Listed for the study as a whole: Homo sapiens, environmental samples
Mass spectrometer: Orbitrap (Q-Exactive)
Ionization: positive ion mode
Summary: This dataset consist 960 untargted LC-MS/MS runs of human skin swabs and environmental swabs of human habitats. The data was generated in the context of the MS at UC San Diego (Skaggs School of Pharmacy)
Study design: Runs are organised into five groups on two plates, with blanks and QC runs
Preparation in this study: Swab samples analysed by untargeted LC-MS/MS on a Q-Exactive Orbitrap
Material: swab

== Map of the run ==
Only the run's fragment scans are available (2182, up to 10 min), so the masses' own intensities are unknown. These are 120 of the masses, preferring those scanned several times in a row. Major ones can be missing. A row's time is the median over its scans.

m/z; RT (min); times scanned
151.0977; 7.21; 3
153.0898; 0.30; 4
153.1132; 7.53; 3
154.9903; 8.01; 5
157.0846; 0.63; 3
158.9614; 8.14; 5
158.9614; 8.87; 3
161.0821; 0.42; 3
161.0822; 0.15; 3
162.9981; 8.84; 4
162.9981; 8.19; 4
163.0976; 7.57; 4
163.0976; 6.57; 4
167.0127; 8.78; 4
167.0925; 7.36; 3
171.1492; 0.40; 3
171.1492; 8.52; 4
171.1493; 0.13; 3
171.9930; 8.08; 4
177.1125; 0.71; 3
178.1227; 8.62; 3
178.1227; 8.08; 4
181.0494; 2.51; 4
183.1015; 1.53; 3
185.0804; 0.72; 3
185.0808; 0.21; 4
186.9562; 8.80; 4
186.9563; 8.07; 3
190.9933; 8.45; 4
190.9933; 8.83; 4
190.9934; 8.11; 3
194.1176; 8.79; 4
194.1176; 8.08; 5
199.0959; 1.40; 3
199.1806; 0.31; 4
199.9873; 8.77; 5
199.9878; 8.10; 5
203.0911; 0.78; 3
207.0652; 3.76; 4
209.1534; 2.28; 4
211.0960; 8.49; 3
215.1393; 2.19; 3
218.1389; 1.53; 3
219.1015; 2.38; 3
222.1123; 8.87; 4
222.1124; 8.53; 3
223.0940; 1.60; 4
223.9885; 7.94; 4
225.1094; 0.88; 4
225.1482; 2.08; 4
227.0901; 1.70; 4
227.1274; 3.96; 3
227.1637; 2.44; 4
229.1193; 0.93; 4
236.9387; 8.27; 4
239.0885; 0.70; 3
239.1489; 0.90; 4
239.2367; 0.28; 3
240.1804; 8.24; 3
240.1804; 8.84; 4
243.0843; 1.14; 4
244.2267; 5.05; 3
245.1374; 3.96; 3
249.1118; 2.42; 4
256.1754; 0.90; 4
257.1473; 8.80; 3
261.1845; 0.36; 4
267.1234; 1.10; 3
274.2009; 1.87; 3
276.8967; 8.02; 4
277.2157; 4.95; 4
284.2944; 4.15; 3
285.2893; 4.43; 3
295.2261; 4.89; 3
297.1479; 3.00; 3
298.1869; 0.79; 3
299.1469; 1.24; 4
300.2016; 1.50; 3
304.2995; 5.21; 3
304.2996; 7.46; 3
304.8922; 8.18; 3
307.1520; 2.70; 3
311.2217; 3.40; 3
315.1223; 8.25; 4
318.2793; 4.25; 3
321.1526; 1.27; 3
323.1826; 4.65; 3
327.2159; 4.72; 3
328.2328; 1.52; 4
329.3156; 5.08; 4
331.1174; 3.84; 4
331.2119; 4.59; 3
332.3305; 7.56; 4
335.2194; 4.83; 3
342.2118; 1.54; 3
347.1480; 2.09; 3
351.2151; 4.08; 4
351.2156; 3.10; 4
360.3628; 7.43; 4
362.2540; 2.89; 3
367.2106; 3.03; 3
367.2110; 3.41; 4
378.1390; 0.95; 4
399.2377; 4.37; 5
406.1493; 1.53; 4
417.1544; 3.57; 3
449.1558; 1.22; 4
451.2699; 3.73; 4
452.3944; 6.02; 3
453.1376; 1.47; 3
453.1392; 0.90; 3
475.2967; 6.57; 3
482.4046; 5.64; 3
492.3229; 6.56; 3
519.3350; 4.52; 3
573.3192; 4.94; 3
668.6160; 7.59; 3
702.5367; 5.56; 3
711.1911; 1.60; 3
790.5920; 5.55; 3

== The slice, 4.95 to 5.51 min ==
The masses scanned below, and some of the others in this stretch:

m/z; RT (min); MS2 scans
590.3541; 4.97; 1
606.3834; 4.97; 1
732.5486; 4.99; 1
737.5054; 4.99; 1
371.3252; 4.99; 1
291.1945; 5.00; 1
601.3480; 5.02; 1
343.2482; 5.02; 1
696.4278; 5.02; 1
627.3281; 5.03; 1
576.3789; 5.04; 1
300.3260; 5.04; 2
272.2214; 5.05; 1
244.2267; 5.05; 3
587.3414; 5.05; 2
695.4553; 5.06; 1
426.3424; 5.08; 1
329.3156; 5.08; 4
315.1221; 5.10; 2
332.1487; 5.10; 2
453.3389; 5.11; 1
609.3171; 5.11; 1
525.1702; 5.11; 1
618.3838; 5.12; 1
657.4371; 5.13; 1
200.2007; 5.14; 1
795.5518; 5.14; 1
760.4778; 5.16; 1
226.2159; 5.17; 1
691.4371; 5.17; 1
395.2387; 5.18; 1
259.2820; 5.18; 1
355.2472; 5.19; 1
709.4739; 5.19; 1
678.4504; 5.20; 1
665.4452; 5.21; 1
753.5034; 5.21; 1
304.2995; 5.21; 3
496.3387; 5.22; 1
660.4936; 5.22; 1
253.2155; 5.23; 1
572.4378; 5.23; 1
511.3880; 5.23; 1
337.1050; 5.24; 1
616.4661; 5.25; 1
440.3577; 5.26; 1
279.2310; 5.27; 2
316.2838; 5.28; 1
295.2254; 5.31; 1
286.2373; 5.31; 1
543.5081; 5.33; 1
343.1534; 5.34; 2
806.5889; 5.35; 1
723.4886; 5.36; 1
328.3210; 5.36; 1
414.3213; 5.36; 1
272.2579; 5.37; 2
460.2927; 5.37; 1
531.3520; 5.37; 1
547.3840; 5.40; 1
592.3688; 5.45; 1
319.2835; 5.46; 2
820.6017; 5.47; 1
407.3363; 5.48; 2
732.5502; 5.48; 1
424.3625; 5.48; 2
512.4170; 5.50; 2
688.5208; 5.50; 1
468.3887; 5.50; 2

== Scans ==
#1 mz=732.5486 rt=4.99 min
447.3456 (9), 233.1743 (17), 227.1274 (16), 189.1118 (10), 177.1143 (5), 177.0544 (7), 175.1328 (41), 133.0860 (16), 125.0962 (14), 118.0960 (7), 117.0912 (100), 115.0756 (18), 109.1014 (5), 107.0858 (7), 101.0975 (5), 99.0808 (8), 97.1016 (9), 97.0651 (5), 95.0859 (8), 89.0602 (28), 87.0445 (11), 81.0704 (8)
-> Tentatively PPG (12), CC(O)COC(C)COC(C)COC(C)COC(C)COC(C)COC(C)COC(C)COC(C)COC(C)COC(C)COC(C)CO (C36H74O13, [M+NH4]+). Likely class: Organooxygen compounds.
Possible structures for C36H74O13 [M+NH4]+ (probability):
0.69 PPG (12), CC(O)COC(C)COC(C)COC(C)COC(C)COC(C)COC(C)COC(C)COC(C)COC(C)COC(C)COC(C)CO
0.05 OCCCOCCCOCCCOCCCOCCCOCCCOCCCOCCCOCCCOCCCOCCCOCCCO
0.26 none of these
Annotated peaks:
233.1743 C12H25O4+
227.1274 C12H19O4+
189.1118 C9H17O4+
177.0544 C10H9O3+
175.1328 C9H19O3+
133.0860 C6H13O3+
117.0912 C6H13O2+
115.0756 C6H11O2+
109.1014 C8H13+
107.0858 C8H11+
99.0808 C6H11O+
97.1016 C7H13+
97.0651 C6H9O+
95.0859 C7H11+
89.0602 C4H9O2+
87.0445 C4H7O2+
81.0704 C6H9+

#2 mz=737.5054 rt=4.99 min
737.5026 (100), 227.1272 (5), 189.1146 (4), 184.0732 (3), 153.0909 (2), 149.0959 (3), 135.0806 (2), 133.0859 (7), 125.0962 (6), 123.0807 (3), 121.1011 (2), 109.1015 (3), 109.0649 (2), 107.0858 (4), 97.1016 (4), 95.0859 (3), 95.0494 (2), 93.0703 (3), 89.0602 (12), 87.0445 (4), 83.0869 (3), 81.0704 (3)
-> Comes out with scan 1, and the two masses fit one molecule, C36H74O13, as [M+NH4]+ there and [M+Na]+ here. That would make the ion C36H74NaO13+.
Annotated peaks:
737.5026 C36H74NaO13+ precursor
227.1272 C12H19O4+
153.0909 C9H13O2+
149.0959 C10H13O+
135.0806 C9H11O+
133.0859 C6H13O3+
121.1011 C9H13+
109.1015 C8H13+
109.0649 C7H9O+
107.0858 C8H11+
97.1016 C7H13+
95.0859 C7H11+
95.0494 C6H7O+
93.0703 C7H9+
89.0602 C4H9O2+
87.0445 C4H7O2+
81.0704 C6H9+

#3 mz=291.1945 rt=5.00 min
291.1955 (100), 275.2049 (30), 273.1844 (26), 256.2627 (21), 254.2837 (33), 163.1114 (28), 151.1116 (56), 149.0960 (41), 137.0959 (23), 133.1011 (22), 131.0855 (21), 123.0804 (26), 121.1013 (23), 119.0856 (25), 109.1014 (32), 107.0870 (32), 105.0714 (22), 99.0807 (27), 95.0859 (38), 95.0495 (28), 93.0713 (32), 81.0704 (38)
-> The ion is C18H27O3+. A better scan would help confirm this.
Annotated peaks:
291.1955 C18H27O3+ precursor
273.1844 C18H25O2+ (loss of H2O)
163.1114 C11H15O+ (loss of C7H12O2)
151.1116 C10H15O+ (loss of C8H12O2)
149.0960 C10H13O+ (loss of C8H14O2)
137.0959 C9H13O+ (loss of C9H14O2)
133.1011 C10H13+ (loss of C8H14O3)
131.0855 C10H11+ (loss of C8H16O3)
121.1013 C9H13+ (loss of C9H14O3)
119.0856 C9H11+ (loss of C9H16O3)
109.1014 C8H13+ (loss of C10H14O3)
99.0807 C6H11O+ (loss of C12H16O2)
95.0859 C7H11+ (loss of C11H16O3)
95.0495 C6H7O+ (loss of C12H20O2)
81.0704 C6H9+

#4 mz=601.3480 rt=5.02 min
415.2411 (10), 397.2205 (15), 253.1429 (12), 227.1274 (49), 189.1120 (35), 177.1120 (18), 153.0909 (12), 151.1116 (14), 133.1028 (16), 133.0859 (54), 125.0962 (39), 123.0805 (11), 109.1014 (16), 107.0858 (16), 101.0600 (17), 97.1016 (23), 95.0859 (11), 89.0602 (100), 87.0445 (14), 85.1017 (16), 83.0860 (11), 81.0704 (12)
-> By mass alone: 133.0859 C6H13O3+, 109.1014 C8H13+, 107.0858 C8H11+, 101.0600 C5H9O2+, 97.1016 C7H13+, 95.0859 C7H11+, 89.0602 C4H9O2+, 87.0445 C4H7O2+, 85.1017 C6H13+, 83.0860 C6H11+, 81.0704 C6H9+. Often a marker: 133.0859 (polyethylene glycol unit), 89.0602 (polyethylene glycol unit); isomers are possible. Formula candidates: C33H49N2O8+ 0.24. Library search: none.

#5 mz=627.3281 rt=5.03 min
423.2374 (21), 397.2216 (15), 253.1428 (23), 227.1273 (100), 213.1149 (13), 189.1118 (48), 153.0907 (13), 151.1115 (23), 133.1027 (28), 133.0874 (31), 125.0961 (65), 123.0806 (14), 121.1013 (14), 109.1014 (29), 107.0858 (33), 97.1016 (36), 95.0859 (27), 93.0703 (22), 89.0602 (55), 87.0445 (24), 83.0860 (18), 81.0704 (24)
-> By mass alone: 121.1013 C9H13+, 109.1014 C8H13+, 107.0858 C8H11+, 97.1016 C7H13+, 95.0859 C7H11+, 93.0703 C7H9+, 89.0602 C4H9O2+, 87.0445 C4H7O2+, 83.0860 C6H11+, 81.0704 C6H9+. Often a marker: 89.0602 (polyethylene glycol unit); isomers are possible. Formula: undetermined. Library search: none.

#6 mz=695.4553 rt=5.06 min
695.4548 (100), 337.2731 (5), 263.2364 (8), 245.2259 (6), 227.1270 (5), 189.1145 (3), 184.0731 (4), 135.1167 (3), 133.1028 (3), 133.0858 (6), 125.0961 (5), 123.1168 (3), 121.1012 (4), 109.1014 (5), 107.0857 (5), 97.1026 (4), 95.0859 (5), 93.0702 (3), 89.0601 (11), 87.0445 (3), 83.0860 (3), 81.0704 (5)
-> By mass alone: 135.1167 C10H15+, 133.0858 C6H13O3+, 123.1168 C9H15+, 121.1012 C9H13+, 109.1014 C8H13+, 107.0857 C8H11+, 95.0859 C7H11+, 93.0702 C7H9+, 89.0601 C4H9O2+, 87.0445 C4H7O2+, 83.0860 C6H11+, 81.0704 C6H9+. Often a marker: 133.0858 (polyethylene glycol unit), 89.0601 (polyethylene glycol unit); isomers are possible. Formula: undetermined. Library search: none.

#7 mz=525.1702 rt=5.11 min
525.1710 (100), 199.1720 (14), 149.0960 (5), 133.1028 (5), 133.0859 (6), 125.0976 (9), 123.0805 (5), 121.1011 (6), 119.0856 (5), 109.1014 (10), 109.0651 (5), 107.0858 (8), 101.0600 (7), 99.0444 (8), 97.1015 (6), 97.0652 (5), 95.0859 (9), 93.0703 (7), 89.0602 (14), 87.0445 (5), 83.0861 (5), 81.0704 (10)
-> By mass alone: 133.0859 C6H13O3+, 121.1011 C9H13+, 119.0856 C9H11+, 109.1014 C8H13+, 109.0651 C7H9O+, 107.0858 C8H11+, 101.0600 C5H9O2+, 99.0444 C5H7O2+, 97.1015 C7H13+, 97.0652 C6H9O+, 95.0859 C7H11+, 93.0703 C7H9+, 89.0602 C4H9O2+, 87.0445 C4H7O2+, 83.0861 C6H11+, 81.0704 C6H9+. Often a marker: 133.0859 (polyethylene glycol unit), 89.0602 (polyethylene glycol unit); isomers are possible. Formula: undetermined. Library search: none.

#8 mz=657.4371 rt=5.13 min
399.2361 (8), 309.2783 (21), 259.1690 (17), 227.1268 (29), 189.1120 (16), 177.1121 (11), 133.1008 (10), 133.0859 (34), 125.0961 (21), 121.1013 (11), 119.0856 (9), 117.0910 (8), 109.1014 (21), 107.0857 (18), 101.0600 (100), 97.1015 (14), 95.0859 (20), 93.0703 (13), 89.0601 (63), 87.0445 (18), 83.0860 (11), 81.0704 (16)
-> By mass alone: 133.1008 C10H13+, 133.0859 C6H13O3+, 121.1013 C9H13+, 119.0856 C9H11+, 117.0910 C6H13O2+, 109.1014 C8H13+, 107.0857 C8H11+, 101.0600 C5H9O2+, 97.1015 C7H13+, 95.0859 C7H11+, 93.0703 C7H9+, 89.0601 C4H9O2+, 87.0445 C4H7O2+, 83.0860 C6H11+, 81.0704 C6H9+. Often a marker: 133.0859 (polyethylene glycol unit), 89.0601 (polyethylene glycol unit); isomers are possible. Formula candidates: C39H61O8+ 0.43. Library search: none.

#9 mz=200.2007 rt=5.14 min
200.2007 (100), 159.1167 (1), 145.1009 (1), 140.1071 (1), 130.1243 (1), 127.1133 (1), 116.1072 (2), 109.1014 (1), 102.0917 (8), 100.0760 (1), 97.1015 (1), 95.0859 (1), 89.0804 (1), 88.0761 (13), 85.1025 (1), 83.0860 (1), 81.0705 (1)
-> [M+H]+ of C12H25NO; probably Dodecanamide, CCCCCCCCCCCC(N)=O or a near isomer.
Annotated peaks:
200.2007 C12H26NO+ precursor
116.1072 C6H14NO+ (loss of C6H12)
109.1014 C8H13+
102.0917 C5H12NO+ (loss of C7H14)
100.0760 C5H10NO+ (loss of C7H16)
97.1015 C7H13+ (loss of C5H13NO)
95.0859 C7H11+
88.0761 C4H10NO+ (loss of C8H16)
83.0860 C6H11+ (loss of C6H15NO)
81.0705 C6H9+

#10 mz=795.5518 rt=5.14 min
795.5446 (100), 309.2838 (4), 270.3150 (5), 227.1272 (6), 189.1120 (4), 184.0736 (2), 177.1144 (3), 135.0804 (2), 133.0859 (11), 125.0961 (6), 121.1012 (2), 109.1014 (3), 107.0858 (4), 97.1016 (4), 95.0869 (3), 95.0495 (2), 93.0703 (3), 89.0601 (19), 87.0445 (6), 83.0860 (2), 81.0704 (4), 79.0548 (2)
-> By mass alone: 135.0804 C9H11O+, 133.0859 C6H13O3+, 121.1012 C9H13+, 109.1014 C8H13+, 107.0858 C8H11+, 97.1016 C7H13+, 95.0495 C6H7O+, 93.0703 C7H9+, 89.0601 C4H9O2+, 87.0445 C4H7O2+, 83.0860 C6H11+, 81.0704 C6H9+, 79.0548 C6H7+. Often a marker: 133.0859 (polyethylene glycol unit), 89.0601 (polyethylene glycol unit); isomers are possible. Formula: undetermined. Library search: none.

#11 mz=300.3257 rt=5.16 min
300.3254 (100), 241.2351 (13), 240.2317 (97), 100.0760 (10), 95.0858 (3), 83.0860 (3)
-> Tentative composition C19H42NO+. A better scan would help confirm this.

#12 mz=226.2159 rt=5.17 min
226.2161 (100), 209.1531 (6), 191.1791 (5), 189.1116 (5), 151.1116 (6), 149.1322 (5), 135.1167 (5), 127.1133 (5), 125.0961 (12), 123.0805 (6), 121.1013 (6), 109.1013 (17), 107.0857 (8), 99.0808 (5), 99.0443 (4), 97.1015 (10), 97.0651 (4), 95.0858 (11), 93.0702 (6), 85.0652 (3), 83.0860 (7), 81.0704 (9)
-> The ion is C14H28NO+. A better scan would help confirm this.
Annotated peaks:
226.2161 C14H28NO+ precursor
191.1791 C14H23+ (loss of H2O + NH3)
149.1322 C11H17+
121.1013 C9H13+
109.1013 C8H13+ (loss of C6H15NO)
107.0857 C8H11+
99.0808 C6H11O+ (loss of C8H17N)
97.1015 C7H13+ (loss of C7H15NO)
97.0651 C6H9O+ (loss of C8H19N)
95.0858 C7H11+ (loss of C7H17NO)
93.0702 C7H9+
85.0652 C5H9O+ (loss of C9H19N)
83.0860 C6H11+ (loss of C8H17NO)
81.0704 C6H9+ (loss of C8H19NO)

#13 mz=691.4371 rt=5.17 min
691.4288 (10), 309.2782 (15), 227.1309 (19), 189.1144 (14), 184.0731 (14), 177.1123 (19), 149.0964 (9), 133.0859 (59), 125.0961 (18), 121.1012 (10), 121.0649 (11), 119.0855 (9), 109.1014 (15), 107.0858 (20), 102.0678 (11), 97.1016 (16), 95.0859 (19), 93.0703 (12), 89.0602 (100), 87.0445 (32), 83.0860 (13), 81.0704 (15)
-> By mass alone: 149.0964 C10H13O+, 133.0859 C6H13O3+, 121.1012 C9H13+, 121.0649 C8H9O+, 119.0855 C9H11+, 109.1014 C8H13+, 107.0858 C8H11+, 97.1016 C7H13+, 95.0859 C7H11+, 93.0703 C7H9+, 89.0602 C4H9O2+, 87.0445 C4H7O2+, 83.0860 C6H11+, 81.0704 C6H9+. Often a marker: 133.0859 (polyethylene glycol unit), 89.0602 (polyethylene glycol unit); isomers are possible. Formula candidates: C34H63N2O12+ 0.16. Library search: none.

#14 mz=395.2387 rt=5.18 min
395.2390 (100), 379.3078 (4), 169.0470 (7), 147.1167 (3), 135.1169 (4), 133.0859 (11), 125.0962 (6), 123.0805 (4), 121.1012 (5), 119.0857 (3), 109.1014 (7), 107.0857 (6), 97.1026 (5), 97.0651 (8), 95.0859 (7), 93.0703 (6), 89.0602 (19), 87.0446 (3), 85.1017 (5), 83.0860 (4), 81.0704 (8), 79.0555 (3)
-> By mass alone: 147.1167 C11H15+, 135.1169 C10H15+, 133.0859 C6H13O3+, 121.1012 C9H13+, 119.0857 C9H11+, 109.1014 C8H13+, 107.0857 C8H11+, 97.0651 C6H9O+, 95.0859 C7H11+, 93.0703 C7H9+, 89.0602 C4H9O2+, 87.0446 C4H7O2+, 85.1017 C6H13+, 83.0860 C6H11+, 81.0704 C6H9+. Often a marker: 133.0859 (polyethylene glycol unit), 89.0602 (polyethylene glycol unit); isomers are possible. Formula candidates: C17H35N2O8+ 0.16. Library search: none.

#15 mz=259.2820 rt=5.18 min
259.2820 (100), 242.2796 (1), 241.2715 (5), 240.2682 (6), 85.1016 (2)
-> Tentative composition C16H36NO+. What was isolated is the M+1 isotope of that ion.

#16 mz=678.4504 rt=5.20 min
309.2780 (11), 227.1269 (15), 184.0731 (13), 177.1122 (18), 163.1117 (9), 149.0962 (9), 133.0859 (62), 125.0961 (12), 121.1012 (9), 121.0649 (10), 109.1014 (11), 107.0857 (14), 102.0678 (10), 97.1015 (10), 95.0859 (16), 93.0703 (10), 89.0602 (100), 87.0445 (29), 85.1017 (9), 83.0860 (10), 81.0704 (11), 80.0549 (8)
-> By mass alone: 149.0962 C10H13O+, 133.0859 C6H13O3+, 121.1012 C9H13+, 121.0649 C8H9O+, 109.1014 C8H13+, 107.0857 C8H11+, 97.1015 C7H13+, 95.0859 C7H11+, 93.0703 C7H9+, 89.0602 C4H9O2+, 87.0445 C4H7O2+, 85.1017 C6H13+, 83.0860 C6H11+, 81.0704 C6H9+. Often a marker: 133.0859 (polyethylene glycol unit), 89.0602 (polyethylene glycol unit); isomers are possible. Formula: undetermined. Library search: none.

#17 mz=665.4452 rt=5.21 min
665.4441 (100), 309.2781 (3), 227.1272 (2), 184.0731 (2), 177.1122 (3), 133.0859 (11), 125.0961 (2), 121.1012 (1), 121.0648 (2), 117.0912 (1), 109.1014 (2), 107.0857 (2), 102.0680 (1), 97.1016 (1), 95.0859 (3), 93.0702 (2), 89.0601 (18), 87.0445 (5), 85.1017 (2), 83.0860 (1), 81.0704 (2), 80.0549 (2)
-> C32H66NaO12+; most likely C32H66O12 as [M+Na]+. No structure assigned. Another ion of the same compound would help confirm this.
Annotated peaks:
665.4441 C32H66NaO12+ precursor
227.1272 C12H19O4+
177.1122 C8H17O4+
133.0859 C6H13O3+
121.1012 C9H13+
121.0648 C8H9O+
117.0912 C6H13O2+
109.1014 C8H13+
107.0857 C8H11+
97.1016 C7H13+
95.0859 C7H11+
93.0702 C7H9+
89.0601 C4H9O2+
87.0445 C4H7O2+
85.1017 C6H13+
83.0860 C6H11+
81.0704 C6H9+

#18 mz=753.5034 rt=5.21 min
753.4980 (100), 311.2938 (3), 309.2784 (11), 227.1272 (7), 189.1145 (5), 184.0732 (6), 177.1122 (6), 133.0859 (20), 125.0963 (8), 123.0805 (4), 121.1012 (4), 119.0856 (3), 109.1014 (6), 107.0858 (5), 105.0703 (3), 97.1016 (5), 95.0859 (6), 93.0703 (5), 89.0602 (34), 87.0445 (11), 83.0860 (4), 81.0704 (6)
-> By mass alone: 133.0859 C6H13O3+, 121.1012 C9H13+, 119.0856 C9H11+, 109.1014 C8H13+, 107.0858 C8H11+, 105.0703 C8H9+, 97.1016 C7H13+, 95.0859 C7H11+, 93.0703 C7H9+, 89.0602 C4H9O2+, 87.0445 C4H7O2+, 83.0860 C6H11+, 81.0704 C6H9+. Often a marker: 133.0859 (polyethylene glycol unit), 89.0602 (polyethylene glycol unit); isomers are possible. Formula: undetermined. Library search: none.

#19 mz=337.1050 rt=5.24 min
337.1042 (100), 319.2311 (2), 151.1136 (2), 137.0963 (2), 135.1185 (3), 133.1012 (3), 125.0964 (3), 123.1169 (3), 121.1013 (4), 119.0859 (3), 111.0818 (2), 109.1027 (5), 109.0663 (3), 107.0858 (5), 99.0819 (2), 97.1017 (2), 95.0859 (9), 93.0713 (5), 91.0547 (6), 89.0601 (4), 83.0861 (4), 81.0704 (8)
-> C18H18NaO5+; most likely C18H18O5 as [M+Na]+. No structure assigned.
Annotated peaks:
337.1042 C18H18NaO5+ precursor
137.0963 C9H13O+
133.1012 C10H13+
121.1013 C9H13+
119.0859 C9H11+
107.0858 C8H11+
97.1017 C7H13+
95.0859 C7H11+
91.0547 C7H7+
83.0861 C6H11+
81.0704 C6H9+

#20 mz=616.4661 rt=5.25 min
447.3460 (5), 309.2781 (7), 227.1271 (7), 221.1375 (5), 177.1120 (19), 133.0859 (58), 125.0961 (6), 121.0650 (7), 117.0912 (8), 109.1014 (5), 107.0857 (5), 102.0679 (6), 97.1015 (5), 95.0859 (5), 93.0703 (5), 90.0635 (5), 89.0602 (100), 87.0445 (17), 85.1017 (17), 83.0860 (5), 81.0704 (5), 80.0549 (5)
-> [M+NH4]+ of C30H62O11; a weak lead is CCCCCCCCCCOCCOCCOCCOCCOCCOCCOCCOCCOCCOCCO or something close to it. Likely class: Organooxygen compounds.
Annotated peaks:
309.2781 C20H37O2+
227.1271 C12H19O4+
177.1120 C8H17O4+
133.0859 C6H13O3+
121.0650 C8H9O+
117.0912 C6H13O2+
109.1014 C8H13+
107.0857 C8H11+
97.1015 C7H13+
95.0859 C7H11+
93.0703 C7H9+
89.0602 C4H9O2+
87.0445 C4H7O2+
85.1017 C6H13+
83.0860 C6H11+
81.0704 C6H9+

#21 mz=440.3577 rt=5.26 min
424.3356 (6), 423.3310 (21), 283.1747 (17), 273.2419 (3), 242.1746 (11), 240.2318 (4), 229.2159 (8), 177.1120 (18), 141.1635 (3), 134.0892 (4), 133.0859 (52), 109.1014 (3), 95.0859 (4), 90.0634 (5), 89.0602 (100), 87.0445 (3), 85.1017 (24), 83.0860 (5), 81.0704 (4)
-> [M+NH4]+ of C22H46O7; a weak lead is CCCCCCCCCCOCCOCCOCCOCCOCCOCCO or something close to it. Likely class: Organooxygen compounds.
Possible structures for C22H46O7 [M+NH4]+ (probability):
0.40 CCCCCCCCCCOCCOCCOCCOCCOCCOCCO
0.06 CC(C)CCCCCCCOCCOCCOCCOCCOCCOCCO
0.54 none of these
Annotated peaks:
423.3310 C22H47O7+ (loss of NH3)
283.1747 C12H27O7+ (loss of C10H23N)
242.1746 C13H24NO3+
240.2318 C15H30NO+
229.2159 C14H29O2+
177.1120 C8H17O4+
133.0859 C6H13O3+
95.0859 C7H11+
89.0602 C4H9O2+
85.1017 C6H13+
83.0860 C6H11+
81.0704 C6H9+

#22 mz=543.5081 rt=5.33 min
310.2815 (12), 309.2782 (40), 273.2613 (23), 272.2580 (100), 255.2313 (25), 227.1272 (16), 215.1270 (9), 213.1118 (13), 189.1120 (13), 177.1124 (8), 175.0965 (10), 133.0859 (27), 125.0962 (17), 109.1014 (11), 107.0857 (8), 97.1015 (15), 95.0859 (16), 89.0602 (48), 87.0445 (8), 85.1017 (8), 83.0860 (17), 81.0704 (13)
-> Tentative composition C32H67N2O4+. Another ion of the same compound would help confirm this.
Annotated peaks:
272.2580 C16H34NO2+
255.2313 C16H31O2+
227.1272 C12H19O4+
213.1118 C11H17O4+
189.1120 C9H17O4+
175.0965 C8H15O4+
109.1014 C8H13+
107.0857 C8H11+
97.1015 C7H13+
95.0859 C7H11+
87.0445 C4H7O2+
85.1017 C6H13+
83.0860 C6H11+
81.0704 C6H9+

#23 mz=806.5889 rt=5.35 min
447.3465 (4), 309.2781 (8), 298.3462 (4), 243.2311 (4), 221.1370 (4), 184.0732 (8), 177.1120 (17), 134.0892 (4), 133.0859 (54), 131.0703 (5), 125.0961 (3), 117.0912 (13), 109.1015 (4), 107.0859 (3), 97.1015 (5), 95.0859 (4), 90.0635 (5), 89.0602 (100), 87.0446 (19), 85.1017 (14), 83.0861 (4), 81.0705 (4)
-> By mass alone: 133.0859 C6H13O3+, 117.0912 C6H13O2+, 97.1015 C7H13+, 89.0602 C4H9O2+, 87.0446 C4H7O2+, 85.1017 C6H13+. Often a marker: 133.0859 (polyethylene glycol unit), 89.0602 (polyethylene glycol unit); isomers are possible. Formula: undetermined. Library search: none.

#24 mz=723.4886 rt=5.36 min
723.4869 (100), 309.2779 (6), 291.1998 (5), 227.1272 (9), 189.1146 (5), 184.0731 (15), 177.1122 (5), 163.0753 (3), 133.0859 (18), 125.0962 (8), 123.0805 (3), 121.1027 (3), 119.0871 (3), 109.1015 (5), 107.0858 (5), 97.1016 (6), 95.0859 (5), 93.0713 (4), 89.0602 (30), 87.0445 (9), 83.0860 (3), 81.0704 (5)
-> By mass alone: 133.0859 C6H13O3+, 109.1015 C8H13+, 107.0858 C8H11+, 97.1016 C7H13+, 95.0859 C7H11+, 89.0602 C4H9O2+, 87.0445 C4H7O2+, 83.0860 C6H11+, 81.0704 C6H9+. Often a marker: 133.0859 (polyethylene glycol unit), 89.0602 (polyethylene glycol unit); isomers are possible. Formula: undetermined. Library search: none.

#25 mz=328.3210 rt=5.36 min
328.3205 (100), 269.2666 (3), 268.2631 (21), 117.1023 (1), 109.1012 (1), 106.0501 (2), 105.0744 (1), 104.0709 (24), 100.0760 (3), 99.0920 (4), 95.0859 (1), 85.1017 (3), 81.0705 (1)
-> C20H42NO2+; most likely C20H41NO2 as [M+H]+. No structure assigned.
Possible structures for C20H41NO2 [M+H]+ (probability):
0.24 carboxymethyl-hexadecyl-dimethylazanium, CCCCCCCCCCCCCCCC[N+](C)(C)CC(=O)[O-]
0.76 none of these
Annotated peaks:
328.3205 C20H42NO2+ precursor
268.2631 C17H34NO+ (loss of C3H8O)
104.0709 C4H10NO2+
100.0760 C5H10NO+
95.0859 C7H11+
85.1017 C6H13+

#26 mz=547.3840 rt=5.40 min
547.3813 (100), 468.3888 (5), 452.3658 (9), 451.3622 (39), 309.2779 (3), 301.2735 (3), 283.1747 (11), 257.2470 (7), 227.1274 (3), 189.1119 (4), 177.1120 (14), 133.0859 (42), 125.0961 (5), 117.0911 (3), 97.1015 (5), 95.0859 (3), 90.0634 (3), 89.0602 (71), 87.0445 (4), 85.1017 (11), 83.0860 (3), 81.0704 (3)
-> Tentative composition C27H56NaO9+. Another ion of the same compound would help confirm this.
Annotated peaks:
547.3813 C27H56NaO9+ precursor
451.3622 C24H51O7+ (loss of C3H5NaO2)
309.2779 C18H38NaO2+
283.1747 C12H27O7+
257.2470 C16H33O2+
227.1274 C12H19O4+
189.1119 C9H17O4+
177.1120 C8H17O4+
133.0859 C6H13O3+
97.1015 C7H13+
95.0859 C7H11+
89.0602 C4H9O2+
87.0445 C4H7O2+
85.1017 C6H13+
83.0860 C6H11+

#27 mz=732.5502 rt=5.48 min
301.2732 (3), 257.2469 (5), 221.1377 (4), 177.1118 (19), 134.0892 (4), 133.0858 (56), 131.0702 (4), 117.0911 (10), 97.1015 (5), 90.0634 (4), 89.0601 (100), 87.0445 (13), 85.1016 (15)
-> [M+NH4]+ of C36H74O13; a weak lead is CCCCCCCCCCCCOCCOCCOCCOCCOCCOCCOCCOCCOCCOCCOCCOCCO or something close to it. Likely class: Organooxygen compounds.
Annotated peaks:
257.2469 C16H33O2+
177.1118 C8H17O4+
133.0858 C6H13O3+
117.0911 C6H13O2+
97.1015 C7H13+
89.0601 C4H9O2+
87.0445 C4H7O2+
85.1016 C6H13+

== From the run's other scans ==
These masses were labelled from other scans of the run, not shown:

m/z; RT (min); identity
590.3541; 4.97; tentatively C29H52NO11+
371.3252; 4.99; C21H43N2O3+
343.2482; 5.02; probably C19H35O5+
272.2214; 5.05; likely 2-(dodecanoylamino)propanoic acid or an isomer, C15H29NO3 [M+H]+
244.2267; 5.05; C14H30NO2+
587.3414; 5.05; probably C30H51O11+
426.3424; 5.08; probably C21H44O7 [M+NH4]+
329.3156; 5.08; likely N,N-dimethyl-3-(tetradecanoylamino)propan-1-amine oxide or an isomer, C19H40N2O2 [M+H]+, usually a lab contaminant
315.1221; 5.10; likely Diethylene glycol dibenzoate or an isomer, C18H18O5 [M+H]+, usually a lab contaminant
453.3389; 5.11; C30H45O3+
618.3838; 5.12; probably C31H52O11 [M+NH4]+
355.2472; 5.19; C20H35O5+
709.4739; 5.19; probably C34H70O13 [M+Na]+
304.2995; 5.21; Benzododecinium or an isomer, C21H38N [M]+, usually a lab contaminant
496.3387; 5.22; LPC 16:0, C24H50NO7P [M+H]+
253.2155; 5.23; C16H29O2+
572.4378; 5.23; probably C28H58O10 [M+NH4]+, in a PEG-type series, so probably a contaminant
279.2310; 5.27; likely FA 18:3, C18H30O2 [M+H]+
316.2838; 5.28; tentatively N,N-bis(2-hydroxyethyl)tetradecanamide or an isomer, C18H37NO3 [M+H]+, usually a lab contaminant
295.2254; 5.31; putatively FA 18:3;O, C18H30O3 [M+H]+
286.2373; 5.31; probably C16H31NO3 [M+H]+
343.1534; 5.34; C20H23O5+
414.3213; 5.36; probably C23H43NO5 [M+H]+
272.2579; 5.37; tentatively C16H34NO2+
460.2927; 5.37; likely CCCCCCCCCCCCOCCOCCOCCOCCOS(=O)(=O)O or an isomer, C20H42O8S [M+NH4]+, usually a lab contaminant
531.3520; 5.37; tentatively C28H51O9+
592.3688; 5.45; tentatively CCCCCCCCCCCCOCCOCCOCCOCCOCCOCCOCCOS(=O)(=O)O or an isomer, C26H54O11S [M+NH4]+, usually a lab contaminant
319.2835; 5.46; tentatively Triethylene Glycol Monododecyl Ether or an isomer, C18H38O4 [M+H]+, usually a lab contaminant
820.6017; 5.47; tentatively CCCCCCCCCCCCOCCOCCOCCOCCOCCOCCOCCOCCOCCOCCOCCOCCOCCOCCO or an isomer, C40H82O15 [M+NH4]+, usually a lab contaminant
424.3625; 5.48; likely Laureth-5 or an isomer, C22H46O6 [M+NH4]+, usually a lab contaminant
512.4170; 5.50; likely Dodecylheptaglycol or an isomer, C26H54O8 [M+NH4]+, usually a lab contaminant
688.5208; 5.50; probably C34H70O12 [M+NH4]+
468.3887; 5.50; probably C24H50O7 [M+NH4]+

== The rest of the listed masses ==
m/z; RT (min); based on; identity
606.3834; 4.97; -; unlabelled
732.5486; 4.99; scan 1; tentatively PPG (12), C36H74O13 [M+NH4]+, usually a lab contaminant
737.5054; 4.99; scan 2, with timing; probably [M+Na]+ of the molecule that gives 732.5486 (tentatively PPG (12)), usually a lab contaminant
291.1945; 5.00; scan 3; probably C18H27O3+
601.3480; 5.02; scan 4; unlabelled
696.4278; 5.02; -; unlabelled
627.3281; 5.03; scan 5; unlabelled
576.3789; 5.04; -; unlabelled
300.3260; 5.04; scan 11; tentatively C19H42NO+
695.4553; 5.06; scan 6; unlabelled
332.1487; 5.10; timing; probably [M+NH4]+ of the molecule that gives 315.1221 (likely Diethylene glycol dibenzoate or an isomer), usually a lab contaminant
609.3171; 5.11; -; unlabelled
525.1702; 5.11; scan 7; unlabelled
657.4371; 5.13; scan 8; unlabelled
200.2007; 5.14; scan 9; likely Dodecanamide or an isomer, C12H25NO [M+H]+, usually a lab contaminant
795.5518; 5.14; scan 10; unlabelled
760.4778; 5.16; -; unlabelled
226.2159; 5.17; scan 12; probably C14H28NO+
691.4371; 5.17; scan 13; unlabelled
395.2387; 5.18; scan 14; unlabelled
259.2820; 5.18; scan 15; perhaps an isotope peak of C16H36NO+
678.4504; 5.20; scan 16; unlabelled
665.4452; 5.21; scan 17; probably C32H66O12 [M+Na]+
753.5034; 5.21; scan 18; unlabelled
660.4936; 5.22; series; probably an ethoxylated polymer, one of a series 44.026 Da apart in neutral mass
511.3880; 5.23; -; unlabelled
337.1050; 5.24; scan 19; probably C18H18O5 [M+Na]+
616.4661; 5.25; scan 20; tentatively CCCCCCCCCCOCCOCCOCCOCCOCCOCCOCCOCCOCCOCCO or an isomer, C30H62O11 [M+NH4]+, usually a lab contaminant
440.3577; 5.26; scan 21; tentatively CCCCCCCCCCOCCOCCOCCOCCOCCOCCO or an isomer, C22H46O7 [M+NH4]+, usually a lab contaminant
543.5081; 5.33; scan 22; tentatively C32H67N2O4+
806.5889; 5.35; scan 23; unlabelled
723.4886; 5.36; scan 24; unlabelled
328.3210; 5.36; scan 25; probably C20H41NO2 [M+H]+
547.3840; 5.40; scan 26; tentatively C27H56NaO9+
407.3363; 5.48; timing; probably [M+H]+ of the molecule that gives 424.3625 (likely Laureth-5 or an isomer), usually a lab contaminant
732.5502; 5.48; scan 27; tentatively CCCCCCCCCCCCOCCOCCOCCOCCOCCOCCOCCOCCOCCOCCOCCOCCO or an isomer, C36H74O13 [M+NH4]+, usually a lab contaminant

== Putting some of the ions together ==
- At 4.99 min, 2 masses probably come from one molecule, tentatively PPG (12) (C36H74O13), usually a lab contaminant: 732.5486 [M+NH4]+ and 737.5054 [M+Na]+.
- At 5.10 min, 2 masses probably come from one molecule, likely Diethylene glycol dibenzoate or an isomer (C18H18O5), usually a lab contaminant: 315.1221 [M+H]+ and 332.1487 [M+NH4]+.
- At 5.48 min, 2 masses probably come from one molecule, likely Laureth-5 or an isomer (C22H46O6), usually a lab contaminant: 424.3625 [M+NH4]+ and 407.3363 [M+H]+.